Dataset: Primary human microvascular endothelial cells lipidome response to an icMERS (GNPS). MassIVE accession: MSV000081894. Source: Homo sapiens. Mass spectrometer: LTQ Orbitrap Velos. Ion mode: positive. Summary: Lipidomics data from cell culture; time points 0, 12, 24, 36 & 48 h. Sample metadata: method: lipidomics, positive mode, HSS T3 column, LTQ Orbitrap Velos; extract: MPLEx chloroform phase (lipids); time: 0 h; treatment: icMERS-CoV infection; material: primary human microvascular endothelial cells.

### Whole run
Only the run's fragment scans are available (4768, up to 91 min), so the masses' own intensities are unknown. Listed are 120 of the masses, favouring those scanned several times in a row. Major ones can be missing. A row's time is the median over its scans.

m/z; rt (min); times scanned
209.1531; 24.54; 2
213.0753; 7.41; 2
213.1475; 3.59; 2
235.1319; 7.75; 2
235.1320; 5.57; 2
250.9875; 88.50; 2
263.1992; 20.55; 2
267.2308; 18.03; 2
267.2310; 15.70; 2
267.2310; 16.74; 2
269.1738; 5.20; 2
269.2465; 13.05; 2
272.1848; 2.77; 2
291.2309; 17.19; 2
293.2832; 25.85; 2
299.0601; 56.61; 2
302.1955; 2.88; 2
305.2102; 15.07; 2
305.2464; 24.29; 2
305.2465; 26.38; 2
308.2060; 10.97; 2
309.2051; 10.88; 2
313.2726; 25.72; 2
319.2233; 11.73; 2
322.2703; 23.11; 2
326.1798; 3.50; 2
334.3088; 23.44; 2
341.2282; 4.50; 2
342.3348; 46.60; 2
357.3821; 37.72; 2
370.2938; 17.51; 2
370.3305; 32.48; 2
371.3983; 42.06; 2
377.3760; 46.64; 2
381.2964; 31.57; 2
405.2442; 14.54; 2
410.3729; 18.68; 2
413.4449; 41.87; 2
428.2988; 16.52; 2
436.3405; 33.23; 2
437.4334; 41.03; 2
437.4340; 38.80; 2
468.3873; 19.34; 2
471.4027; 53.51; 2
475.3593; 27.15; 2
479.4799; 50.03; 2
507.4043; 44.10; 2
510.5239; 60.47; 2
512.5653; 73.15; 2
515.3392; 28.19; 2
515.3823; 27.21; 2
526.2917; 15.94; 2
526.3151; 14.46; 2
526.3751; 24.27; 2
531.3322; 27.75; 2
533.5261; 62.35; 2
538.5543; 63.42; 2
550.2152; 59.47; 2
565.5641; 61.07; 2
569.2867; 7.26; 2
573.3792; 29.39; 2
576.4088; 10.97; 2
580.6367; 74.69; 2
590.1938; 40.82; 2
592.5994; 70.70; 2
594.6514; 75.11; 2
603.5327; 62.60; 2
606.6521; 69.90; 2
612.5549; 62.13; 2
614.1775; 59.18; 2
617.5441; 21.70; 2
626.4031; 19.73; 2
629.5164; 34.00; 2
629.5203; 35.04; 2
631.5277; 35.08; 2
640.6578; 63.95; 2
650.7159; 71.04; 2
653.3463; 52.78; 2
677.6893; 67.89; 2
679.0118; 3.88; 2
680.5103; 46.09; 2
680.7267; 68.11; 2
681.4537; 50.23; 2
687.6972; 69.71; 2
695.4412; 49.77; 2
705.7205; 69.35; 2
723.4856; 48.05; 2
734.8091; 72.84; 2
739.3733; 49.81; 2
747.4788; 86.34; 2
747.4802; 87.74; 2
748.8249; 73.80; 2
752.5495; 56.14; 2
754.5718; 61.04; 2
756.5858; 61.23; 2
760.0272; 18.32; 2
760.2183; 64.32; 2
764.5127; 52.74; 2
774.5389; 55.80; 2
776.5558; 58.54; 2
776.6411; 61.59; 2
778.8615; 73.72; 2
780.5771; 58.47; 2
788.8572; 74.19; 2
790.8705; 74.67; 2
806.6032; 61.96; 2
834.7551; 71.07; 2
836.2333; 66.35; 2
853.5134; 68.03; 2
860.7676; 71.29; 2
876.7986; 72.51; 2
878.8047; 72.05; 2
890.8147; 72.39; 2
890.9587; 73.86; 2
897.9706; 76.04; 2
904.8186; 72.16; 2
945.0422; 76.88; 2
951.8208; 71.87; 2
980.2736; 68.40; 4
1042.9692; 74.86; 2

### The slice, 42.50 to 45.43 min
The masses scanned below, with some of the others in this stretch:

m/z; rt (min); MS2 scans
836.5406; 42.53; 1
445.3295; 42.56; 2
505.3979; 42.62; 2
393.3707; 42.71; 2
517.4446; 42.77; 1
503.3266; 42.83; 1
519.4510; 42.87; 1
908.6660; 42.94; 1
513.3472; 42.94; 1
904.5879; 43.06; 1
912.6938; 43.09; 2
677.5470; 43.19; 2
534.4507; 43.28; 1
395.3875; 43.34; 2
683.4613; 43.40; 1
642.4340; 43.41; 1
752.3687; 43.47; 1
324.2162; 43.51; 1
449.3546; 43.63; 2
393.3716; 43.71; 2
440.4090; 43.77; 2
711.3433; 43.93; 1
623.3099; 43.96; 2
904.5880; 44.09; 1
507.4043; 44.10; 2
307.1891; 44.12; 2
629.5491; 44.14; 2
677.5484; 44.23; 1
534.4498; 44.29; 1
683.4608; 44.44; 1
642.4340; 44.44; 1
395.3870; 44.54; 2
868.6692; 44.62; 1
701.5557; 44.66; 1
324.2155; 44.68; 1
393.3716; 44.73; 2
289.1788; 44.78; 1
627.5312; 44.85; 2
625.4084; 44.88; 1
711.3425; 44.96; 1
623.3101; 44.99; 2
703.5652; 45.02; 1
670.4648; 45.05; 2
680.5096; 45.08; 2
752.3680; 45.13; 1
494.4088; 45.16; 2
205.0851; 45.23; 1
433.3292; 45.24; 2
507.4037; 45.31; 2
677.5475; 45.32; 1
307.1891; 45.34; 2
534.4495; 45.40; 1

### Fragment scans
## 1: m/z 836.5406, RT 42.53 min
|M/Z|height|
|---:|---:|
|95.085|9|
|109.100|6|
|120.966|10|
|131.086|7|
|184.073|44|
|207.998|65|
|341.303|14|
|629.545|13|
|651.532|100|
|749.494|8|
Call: PS 40:6, C46H78NO10P, [M+H]+; phosphatidylserine by its class-specific fragments.

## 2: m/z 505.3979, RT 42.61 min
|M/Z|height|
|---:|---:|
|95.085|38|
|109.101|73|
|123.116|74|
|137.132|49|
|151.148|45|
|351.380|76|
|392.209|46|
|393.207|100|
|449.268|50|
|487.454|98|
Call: Low-mass fragments fit 151.148 C11H19+, 137.132 C10H17+, 123.116 C9H15+, 109.101 C8H13+, 95.085 C7H11+.

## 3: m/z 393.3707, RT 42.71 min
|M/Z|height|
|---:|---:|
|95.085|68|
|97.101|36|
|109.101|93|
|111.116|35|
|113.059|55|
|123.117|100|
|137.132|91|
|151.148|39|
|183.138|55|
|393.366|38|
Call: Ion formula probably C26H49O2+. (p = 0.82)

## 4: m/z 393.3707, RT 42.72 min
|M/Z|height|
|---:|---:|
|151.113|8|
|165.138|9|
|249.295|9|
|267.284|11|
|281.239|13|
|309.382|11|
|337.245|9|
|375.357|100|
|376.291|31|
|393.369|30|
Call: Ion formula probably C26H49O2+. This scan alone may not settle the call.

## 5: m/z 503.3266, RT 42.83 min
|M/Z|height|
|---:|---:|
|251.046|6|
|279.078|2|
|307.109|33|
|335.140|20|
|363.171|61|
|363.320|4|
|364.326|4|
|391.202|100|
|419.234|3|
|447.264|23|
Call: Losses from the precursor: C4H8 to 447.264. Assigned ions: 391.202 C22H32O4P+, 363.171 C20H28O4P+, 307.109 C16H20O4P+. [M+H]+ of C30H47O4P; best candidate, uncertain: bis(2,4-ditert-butylphenyl) ethyl phosphate, CCOP(=O)(Oc1ccc(C(C)(C)C)cc1C(C)(C)C)Oc1ccc(C(C)(C)C)cc1C(C)(C)C. (p = 0.66).
Structure candidates for C30H47O4P [M+H]+, most likely first:
bis(2,4-ditert-butylphenyl) ethyl phosphate, CCOP(=O)(Oc1ccc(C(C)(C)C)cc1C(C)(C)C)Oc1ccc(C(C)(C)C)cc1C(C)(C)C: 66%
none of these: 34%

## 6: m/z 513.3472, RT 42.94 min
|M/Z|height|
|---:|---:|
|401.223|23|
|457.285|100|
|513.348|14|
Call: Losses from the precursor: C4H8 to 457.285. Ion formula probably C32H50O3P+. (p = 0.72).
Structure candidates for C32H49O3P [M+H]+, most likely first:
CC(C)COp1oc2c(C(C)(C)C)cc(C(C)(C)C)cc2c2cc(C(C)(C)C)cc(C(C)(C)C)c2o1: 12%
CCCCOp1oc2c(C(C)(C)C)cc(C(C)(C)C)cc2c2cc(C(C)(C)C)cc(C(C)(C)C)c2o1 (in silico): 8%
CC(C)COp1oc2c(CC(C)C)cc(CC(C)C)cc2c2cc(CC(C)C)cc(CC(C)C)c2o1: 4%
none of these: 76%

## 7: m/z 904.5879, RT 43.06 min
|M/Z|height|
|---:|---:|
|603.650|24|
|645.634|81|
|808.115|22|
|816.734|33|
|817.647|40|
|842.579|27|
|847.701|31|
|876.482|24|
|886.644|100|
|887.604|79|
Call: Ion formula probably C47H87NO13P+. Much of the strong signal is not assigned to this ion.

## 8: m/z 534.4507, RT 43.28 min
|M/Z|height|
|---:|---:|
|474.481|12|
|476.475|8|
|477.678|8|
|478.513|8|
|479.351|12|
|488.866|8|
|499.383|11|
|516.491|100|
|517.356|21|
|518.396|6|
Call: Ion formula probably C33H60NO4+. This scan alone may not settle the call. Much of the strong signal is not assigned to this ion.

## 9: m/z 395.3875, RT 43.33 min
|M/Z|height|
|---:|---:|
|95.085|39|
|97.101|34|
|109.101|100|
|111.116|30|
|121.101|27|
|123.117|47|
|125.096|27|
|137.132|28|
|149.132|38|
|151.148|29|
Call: Composition C26H51O2+; not identified further. (p = 0.96)

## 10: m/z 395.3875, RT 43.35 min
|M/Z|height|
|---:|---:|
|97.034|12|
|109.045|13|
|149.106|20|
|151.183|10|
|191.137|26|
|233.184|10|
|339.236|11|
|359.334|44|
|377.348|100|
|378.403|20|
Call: Composition C26H51O2+; not identified further. This scan alone may not settle the call. Much of the strong signal is not assigned to this ion.

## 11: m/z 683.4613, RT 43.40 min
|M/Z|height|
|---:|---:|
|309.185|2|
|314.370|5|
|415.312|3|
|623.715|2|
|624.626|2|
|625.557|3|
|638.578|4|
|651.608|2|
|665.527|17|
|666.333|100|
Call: Composition C40H63N2O7+; not identified further. This ion alone may not settle the call. Much of the strong signal is not assigned to this ion.

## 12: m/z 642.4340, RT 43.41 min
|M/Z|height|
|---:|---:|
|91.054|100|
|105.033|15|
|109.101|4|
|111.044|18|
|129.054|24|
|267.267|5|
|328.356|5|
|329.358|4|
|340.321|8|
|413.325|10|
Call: Fragment formulas: 129.054 C6H9O3+, 111.044 C6H7O2+, 105.033 C7H5O+, 91.054 C7H7+. C38H60NO7+; most likely C38H56O7 as [M+NH4]+. No structure assigned. (p = 0.94).
Structure candidates for C38H56O7 [M+NH4]+, most likely first:
CCCCCCCCCCCCCCCCCC(=O)OCC(O)C1OC(c2ccccc2)OC2COC(c3ccccc3)OC21: 12%
CC(C)CCCCCCCCCCCCCCC(=O)OCC(O)C1OC(c2ccccc2)OC2COC(c3ccccc3)OC21: 4%
none of these: 84%

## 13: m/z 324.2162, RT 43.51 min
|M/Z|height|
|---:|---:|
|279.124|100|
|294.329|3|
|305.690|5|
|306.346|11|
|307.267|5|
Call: Ion formula probably C18H30NO4+. This scan alone may not settle the call.

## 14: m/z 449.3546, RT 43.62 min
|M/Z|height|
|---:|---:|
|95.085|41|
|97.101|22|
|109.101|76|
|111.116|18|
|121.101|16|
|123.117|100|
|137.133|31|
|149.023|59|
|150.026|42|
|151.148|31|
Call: Low-mass fragments fit 151.148 C11H19+, 137.133 C10H17+, 123.117 C9H15+, 109.101 C8H13+, 95.085 C7H11+.

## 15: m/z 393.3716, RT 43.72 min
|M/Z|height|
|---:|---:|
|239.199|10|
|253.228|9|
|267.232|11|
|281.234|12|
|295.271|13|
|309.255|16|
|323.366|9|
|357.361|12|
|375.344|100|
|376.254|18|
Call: Ion formula probably C26H49O2+. This scan alone may not settle the call. Much of the strong signal is not assigned to this ion.

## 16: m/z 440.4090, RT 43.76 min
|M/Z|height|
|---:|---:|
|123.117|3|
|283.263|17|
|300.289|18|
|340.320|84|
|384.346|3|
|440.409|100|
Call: C27H54NO3+; most likely C27H53NO3 as [M+H]+. No structure assigned. (p = 0.94).
Structure candidates for C27H53NO3 [M+H]+, most likely first:
CCCCCCCCCCCCCCCC(=O)OCCN1C(C)(C)CC(O)CC1(C)C (in silico): 20%
none of these: 80%

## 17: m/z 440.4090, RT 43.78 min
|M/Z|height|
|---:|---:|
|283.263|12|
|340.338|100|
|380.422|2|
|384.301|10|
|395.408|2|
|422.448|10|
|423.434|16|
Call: Composition C27H54NO3+; not identified further. This scan alone may not settle the call. Much of the strong signal is not assigned to this ion.

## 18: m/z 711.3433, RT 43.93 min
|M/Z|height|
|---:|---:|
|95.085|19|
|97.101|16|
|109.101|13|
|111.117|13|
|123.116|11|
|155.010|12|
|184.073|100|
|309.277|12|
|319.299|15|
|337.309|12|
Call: Low-mass fragments fit 123.116 C9H15+, 111.117 C8H15+, 109.101 C8H13+, 97.101 C7H13+, 95.085 C7H11+.

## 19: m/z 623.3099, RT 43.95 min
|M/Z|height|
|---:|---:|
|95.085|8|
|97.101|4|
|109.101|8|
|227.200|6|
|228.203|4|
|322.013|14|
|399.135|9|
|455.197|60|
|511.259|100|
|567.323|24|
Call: Low-mass fragments fit 109.101 C8H13+, 95.085 C7H11+.

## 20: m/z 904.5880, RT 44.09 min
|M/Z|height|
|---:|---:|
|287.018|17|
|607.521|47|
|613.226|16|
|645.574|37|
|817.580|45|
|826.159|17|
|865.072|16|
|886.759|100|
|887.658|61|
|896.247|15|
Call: Ion formula probably C47H87NO13P+.

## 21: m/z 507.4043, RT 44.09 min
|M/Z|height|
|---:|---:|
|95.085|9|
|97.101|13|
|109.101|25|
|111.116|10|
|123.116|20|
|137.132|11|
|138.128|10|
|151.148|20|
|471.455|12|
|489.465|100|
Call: Low-mass fragments fit 151.148 C11H19+, 137.132 C10H17+, 123.116 C9H15+, 109.101 C8H13+, 97.101 C7H13+.

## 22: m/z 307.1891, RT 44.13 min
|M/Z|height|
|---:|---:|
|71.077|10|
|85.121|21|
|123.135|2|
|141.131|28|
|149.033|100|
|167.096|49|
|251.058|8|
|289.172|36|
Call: Composition C18H27O4+; not identified further. This scan alone may not settle the call. Much of the strong signal is not assigned to this ion.

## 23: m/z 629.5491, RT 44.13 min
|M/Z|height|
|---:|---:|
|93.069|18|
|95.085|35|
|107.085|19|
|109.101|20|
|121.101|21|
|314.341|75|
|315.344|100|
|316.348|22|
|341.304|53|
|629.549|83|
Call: Low-mass fragments fit 121.101 C9H13+, 109.101 C8H13+, 107.085 C8H11+, 95.085 C7H11+, 93.069 C7H9+.

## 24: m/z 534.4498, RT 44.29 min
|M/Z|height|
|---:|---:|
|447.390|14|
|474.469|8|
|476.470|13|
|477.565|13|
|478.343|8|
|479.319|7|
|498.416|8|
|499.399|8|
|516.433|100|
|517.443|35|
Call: Ion formula probably C33H60NO4+.

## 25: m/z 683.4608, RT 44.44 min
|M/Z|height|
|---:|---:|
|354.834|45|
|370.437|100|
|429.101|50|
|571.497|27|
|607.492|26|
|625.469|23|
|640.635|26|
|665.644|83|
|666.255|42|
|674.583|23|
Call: Composition C40H63N2O7+; not identified further. This ion alone may not settle the call. Much of the strong signal is not assigned to this ion.

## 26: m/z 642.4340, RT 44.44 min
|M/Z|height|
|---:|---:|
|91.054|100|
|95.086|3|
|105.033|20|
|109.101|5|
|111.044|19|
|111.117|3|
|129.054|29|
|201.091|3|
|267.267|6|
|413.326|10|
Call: C38H60NO7+; most likely C38H56O7 as [M+NH4]+. No structure assigned. (p = 0.96).
Structure candidates for C38H56O7 [M+NH4]+, most likely first:
CCCCCCCCCCCCCCCCCC(=O)OCC(O)C1OC(c2ccccc2)OC2COC(c3ccccc3)OC21: 12%
CC(C)CCCCCCCCCCCCCCC(=O)OCC(O)C1OC(c2ccccc2)OC2COC(c3ccccc3)OC21: 4%
none of these: 84%

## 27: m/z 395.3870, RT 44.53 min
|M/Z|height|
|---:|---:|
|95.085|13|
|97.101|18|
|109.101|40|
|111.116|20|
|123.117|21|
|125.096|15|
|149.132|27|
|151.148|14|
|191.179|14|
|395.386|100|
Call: C26H51O2+; most likely C26H50O2 as [M+H]+. No structure assigned. (p = 0.77)

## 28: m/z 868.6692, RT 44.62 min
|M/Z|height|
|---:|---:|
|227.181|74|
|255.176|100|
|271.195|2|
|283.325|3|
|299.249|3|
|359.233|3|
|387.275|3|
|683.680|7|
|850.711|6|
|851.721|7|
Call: Composition C46H94NO13+; not identified further. This scan alone may not settle the call.

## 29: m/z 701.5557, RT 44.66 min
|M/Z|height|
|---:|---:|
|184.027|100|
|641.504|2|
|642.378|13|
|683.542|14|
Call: C39H78N2O6P+; most likely C39H77N2O6P as [M+H]+. No structure assigned. (p = 0.71)

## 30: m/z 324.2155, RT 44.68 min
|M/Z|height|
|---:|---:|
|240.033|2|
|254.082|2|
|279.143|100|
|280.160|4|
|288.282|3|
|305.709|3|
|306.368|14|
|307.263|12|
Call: Ion formula probably C18H30NO4+.

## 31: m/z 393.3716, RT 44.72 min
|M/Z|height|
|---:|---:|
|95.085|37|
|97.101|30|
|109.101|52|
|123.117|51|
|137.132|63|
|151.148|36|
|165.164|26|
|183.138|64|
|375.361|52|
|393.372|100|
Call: Ion formula probably C26H49O2+. (p = 0.82)

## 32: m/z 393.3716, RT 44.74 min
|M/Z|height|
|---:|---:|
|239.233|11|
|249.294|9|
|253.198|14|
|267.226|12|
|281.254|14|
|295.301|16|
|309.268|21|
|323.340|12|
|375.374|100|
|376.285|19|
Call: Composition C26H49O2+; not identified further. This scan alone may not settle the call. Much of the strong signal is not assigned to this ion.

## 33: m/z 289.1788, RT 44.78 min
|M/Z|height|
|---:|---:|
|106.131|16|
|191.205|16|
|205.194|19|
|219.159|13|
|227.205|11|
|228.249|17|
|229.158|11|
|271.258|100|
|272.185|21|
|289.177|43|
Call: Losses from the precursor: C2H4O2 to 229.158. Ion formula probably C18H25O3+. Much of the strong signal is not assigned to this ion.

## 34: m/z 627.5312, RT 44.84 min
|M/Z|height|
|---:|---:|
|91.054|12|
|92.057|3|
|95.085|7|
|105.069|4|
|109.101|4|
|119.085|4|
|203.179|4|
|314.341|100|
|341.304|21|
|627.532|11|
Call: Ion formula probably C41H71O4+. Much of the strong signal is not assigned to this ion.

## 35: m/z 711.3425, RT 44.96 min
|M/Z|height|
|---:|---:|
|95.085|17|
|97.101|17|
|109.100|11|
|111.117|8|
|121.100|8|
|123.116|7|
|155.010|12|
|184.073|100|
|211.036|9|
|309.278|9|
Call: Low-mass fragments fit 123.116 C9H15+, 121.100 C9H13+, 111.117 C8H15+, 97.101 C7H13+, 95.085 C7H11+.

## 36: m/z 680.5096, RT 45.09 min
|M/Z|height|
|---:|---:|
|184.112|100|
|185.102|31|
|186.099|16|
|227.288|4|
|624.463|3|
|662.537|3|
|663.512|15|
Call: Ion formula probably C36H73NO8P+. What was isolated is the M+2 isotope of that ion. (p = 0.54)

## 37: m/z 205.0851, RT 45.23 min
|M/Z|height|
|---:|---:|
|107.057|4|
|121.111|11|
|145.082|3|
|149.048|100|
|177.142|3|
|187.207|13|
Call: Ion formula probably C12H13O3+. This scan alone may not settle the call. Much of the strong signal is not assigned to this ion.

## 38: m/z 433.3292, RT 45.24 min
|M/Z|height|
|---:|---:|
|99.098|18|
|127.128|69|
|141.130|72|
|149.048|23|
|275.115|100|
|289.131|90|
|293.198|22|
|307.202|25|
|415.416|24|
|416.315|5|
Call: Composition C27H45O4+; not identified further. This scan alone may not settle the call. Much of the strong signal is not assigned to this ion.

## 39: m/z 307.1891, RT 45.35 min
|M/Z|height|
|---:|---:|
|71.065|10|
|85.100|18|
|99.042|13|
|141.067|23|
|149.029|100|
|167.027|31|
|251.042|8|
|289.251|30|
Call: Composition C18H27O4+; not identified further. This scan alone may not settle the call. Much of the strong signal is not assigned to this ion.

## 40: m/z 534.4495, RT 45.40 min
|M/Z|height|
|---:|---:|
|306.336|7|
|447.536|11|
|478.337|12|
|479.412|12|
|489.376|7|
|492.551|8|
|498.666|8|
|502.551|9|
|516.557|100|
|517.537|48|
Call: Ion formula probably C33H60NO4+. This scan alone may not settle the call. Much of the strong signal is not assigned to this ion.

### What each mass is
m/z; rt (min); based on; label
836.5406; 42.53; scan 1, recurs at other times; PS 40:6, C46H78NO10P [M+H]+ (perhaps background, or a peak's tail)
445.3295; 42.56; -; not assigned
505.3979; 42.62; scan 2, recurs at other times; not assigned (perhaps background, or a peak's tail)
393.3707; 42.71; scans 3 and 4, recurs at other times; tentatively C26H49O2+ (perhaps background, or a peak's tail)
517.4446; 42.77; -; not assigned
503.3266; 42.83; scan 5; tentatively bis(2,4-ditert-butylphenyl) ethyl phosphate, C30H47O4P [M+H]+, usually a lab contaminant
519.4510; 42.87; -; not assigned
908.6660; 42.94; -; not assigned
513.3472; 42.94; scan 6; tentatively C32H50O3P+
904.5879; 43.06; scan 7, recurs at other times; tentatively C47H87NO13P+ (the spectrum may be mixed) (perhaps background, or a peak's tail)
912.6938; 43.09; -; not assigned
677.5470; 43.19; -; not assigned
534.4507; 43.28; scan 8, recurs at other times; tentatively C33H60NO4+ (the spectrum may be mixed) (perhaps background, or a peak's tail)
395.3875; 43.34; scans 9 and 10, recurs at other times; C26H51O2+ (perhaps background, or a peak's tail)
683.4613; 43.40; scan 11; probably C40H63N2O7+ (the spectrum may be mixed)
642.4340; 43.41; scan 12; probably C38H56O7 [M+NH4]+
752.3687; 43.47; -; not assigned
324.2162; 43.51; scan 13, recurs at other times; tentatively C18H30NO4+ (perhaps background, or a peak's tail)
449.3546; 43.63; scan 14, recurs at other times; not assigned (perhaps background, or a peak's tail)
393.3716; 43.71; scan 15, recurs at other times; tentatively C26H49O2+ (the spectrum may be mixed) (perhaps background, or a peak's tail)
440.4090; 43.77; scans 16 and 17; probably C27H53NO3 [M+H]+
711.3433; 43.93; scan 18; not assigned
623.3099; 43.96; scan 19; not assigned
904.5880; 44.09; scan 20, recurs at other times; tentatively C47H87NO13P+ (perhaps background, or a peak's tail)
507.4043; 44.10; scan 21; not assigned
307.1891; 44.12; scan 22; probably C18H27O4+ (the spectrum may be mixed)
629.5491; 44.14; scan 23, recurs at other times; not assigned (perhaps background, or a peak's tail)
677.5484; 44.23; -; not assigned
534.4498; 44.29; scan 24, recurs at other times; tentatively C33H60NO4+ (perhaps background, or a peak's tail)
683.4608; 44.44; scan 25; probably C40H63N2O7+ (the spectrum may be mixed)
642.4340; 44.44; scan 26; probably C38H56O7 [M+NH4]+
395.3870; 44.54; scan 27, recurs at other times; probably C26H50O2 [M+H]+ (perhaps background, or a peak's tail)
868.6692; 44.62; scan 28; probably C46H94NO13+
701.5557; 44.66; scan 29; probably C39H77N2O6P [M+H]+
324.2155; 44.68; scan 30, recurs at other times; tentatively C18H30NO4+ (perhaps background, or a peak's tail)
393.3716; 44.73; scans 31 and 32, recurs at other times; tentatively C26H49O2+ (perhaps background, or a peak's tail)
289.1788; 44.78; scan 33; tentatively C18H25O3+ (the spectrum may be mixed)
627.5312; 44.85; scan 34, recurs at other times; tentatively C41H71O4+ (the spectrum may be mixed) (perhaps background, or a peak's tail)
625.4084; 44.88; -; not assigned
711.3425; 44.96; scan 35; not assigned
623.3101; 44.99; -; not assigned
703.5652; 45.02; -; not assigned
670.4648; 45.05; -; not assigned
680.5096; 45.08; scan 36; perhaps an isotope peak of C36H73NO8P+
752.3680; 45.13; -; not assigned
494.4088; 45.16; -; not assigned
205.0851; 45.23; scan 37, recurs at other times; tentatively C12H13O3+ (the spectrum may be mixed) (perhaps background, or a peak's tail)
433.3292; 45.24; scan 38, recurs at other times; probably C27H45O4+ (the spectrum may be mixed) (perhaps background, or a peak's tail)
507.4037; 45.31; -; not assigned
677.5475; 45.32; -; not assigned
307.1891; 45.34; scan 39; probably C18H27O4+ (the spectrum may be mixed)
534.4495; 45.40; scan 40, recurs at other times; tentatively C33H60NO4+ (the spectrum may be mixed) (perhaps background, or a peak's tail)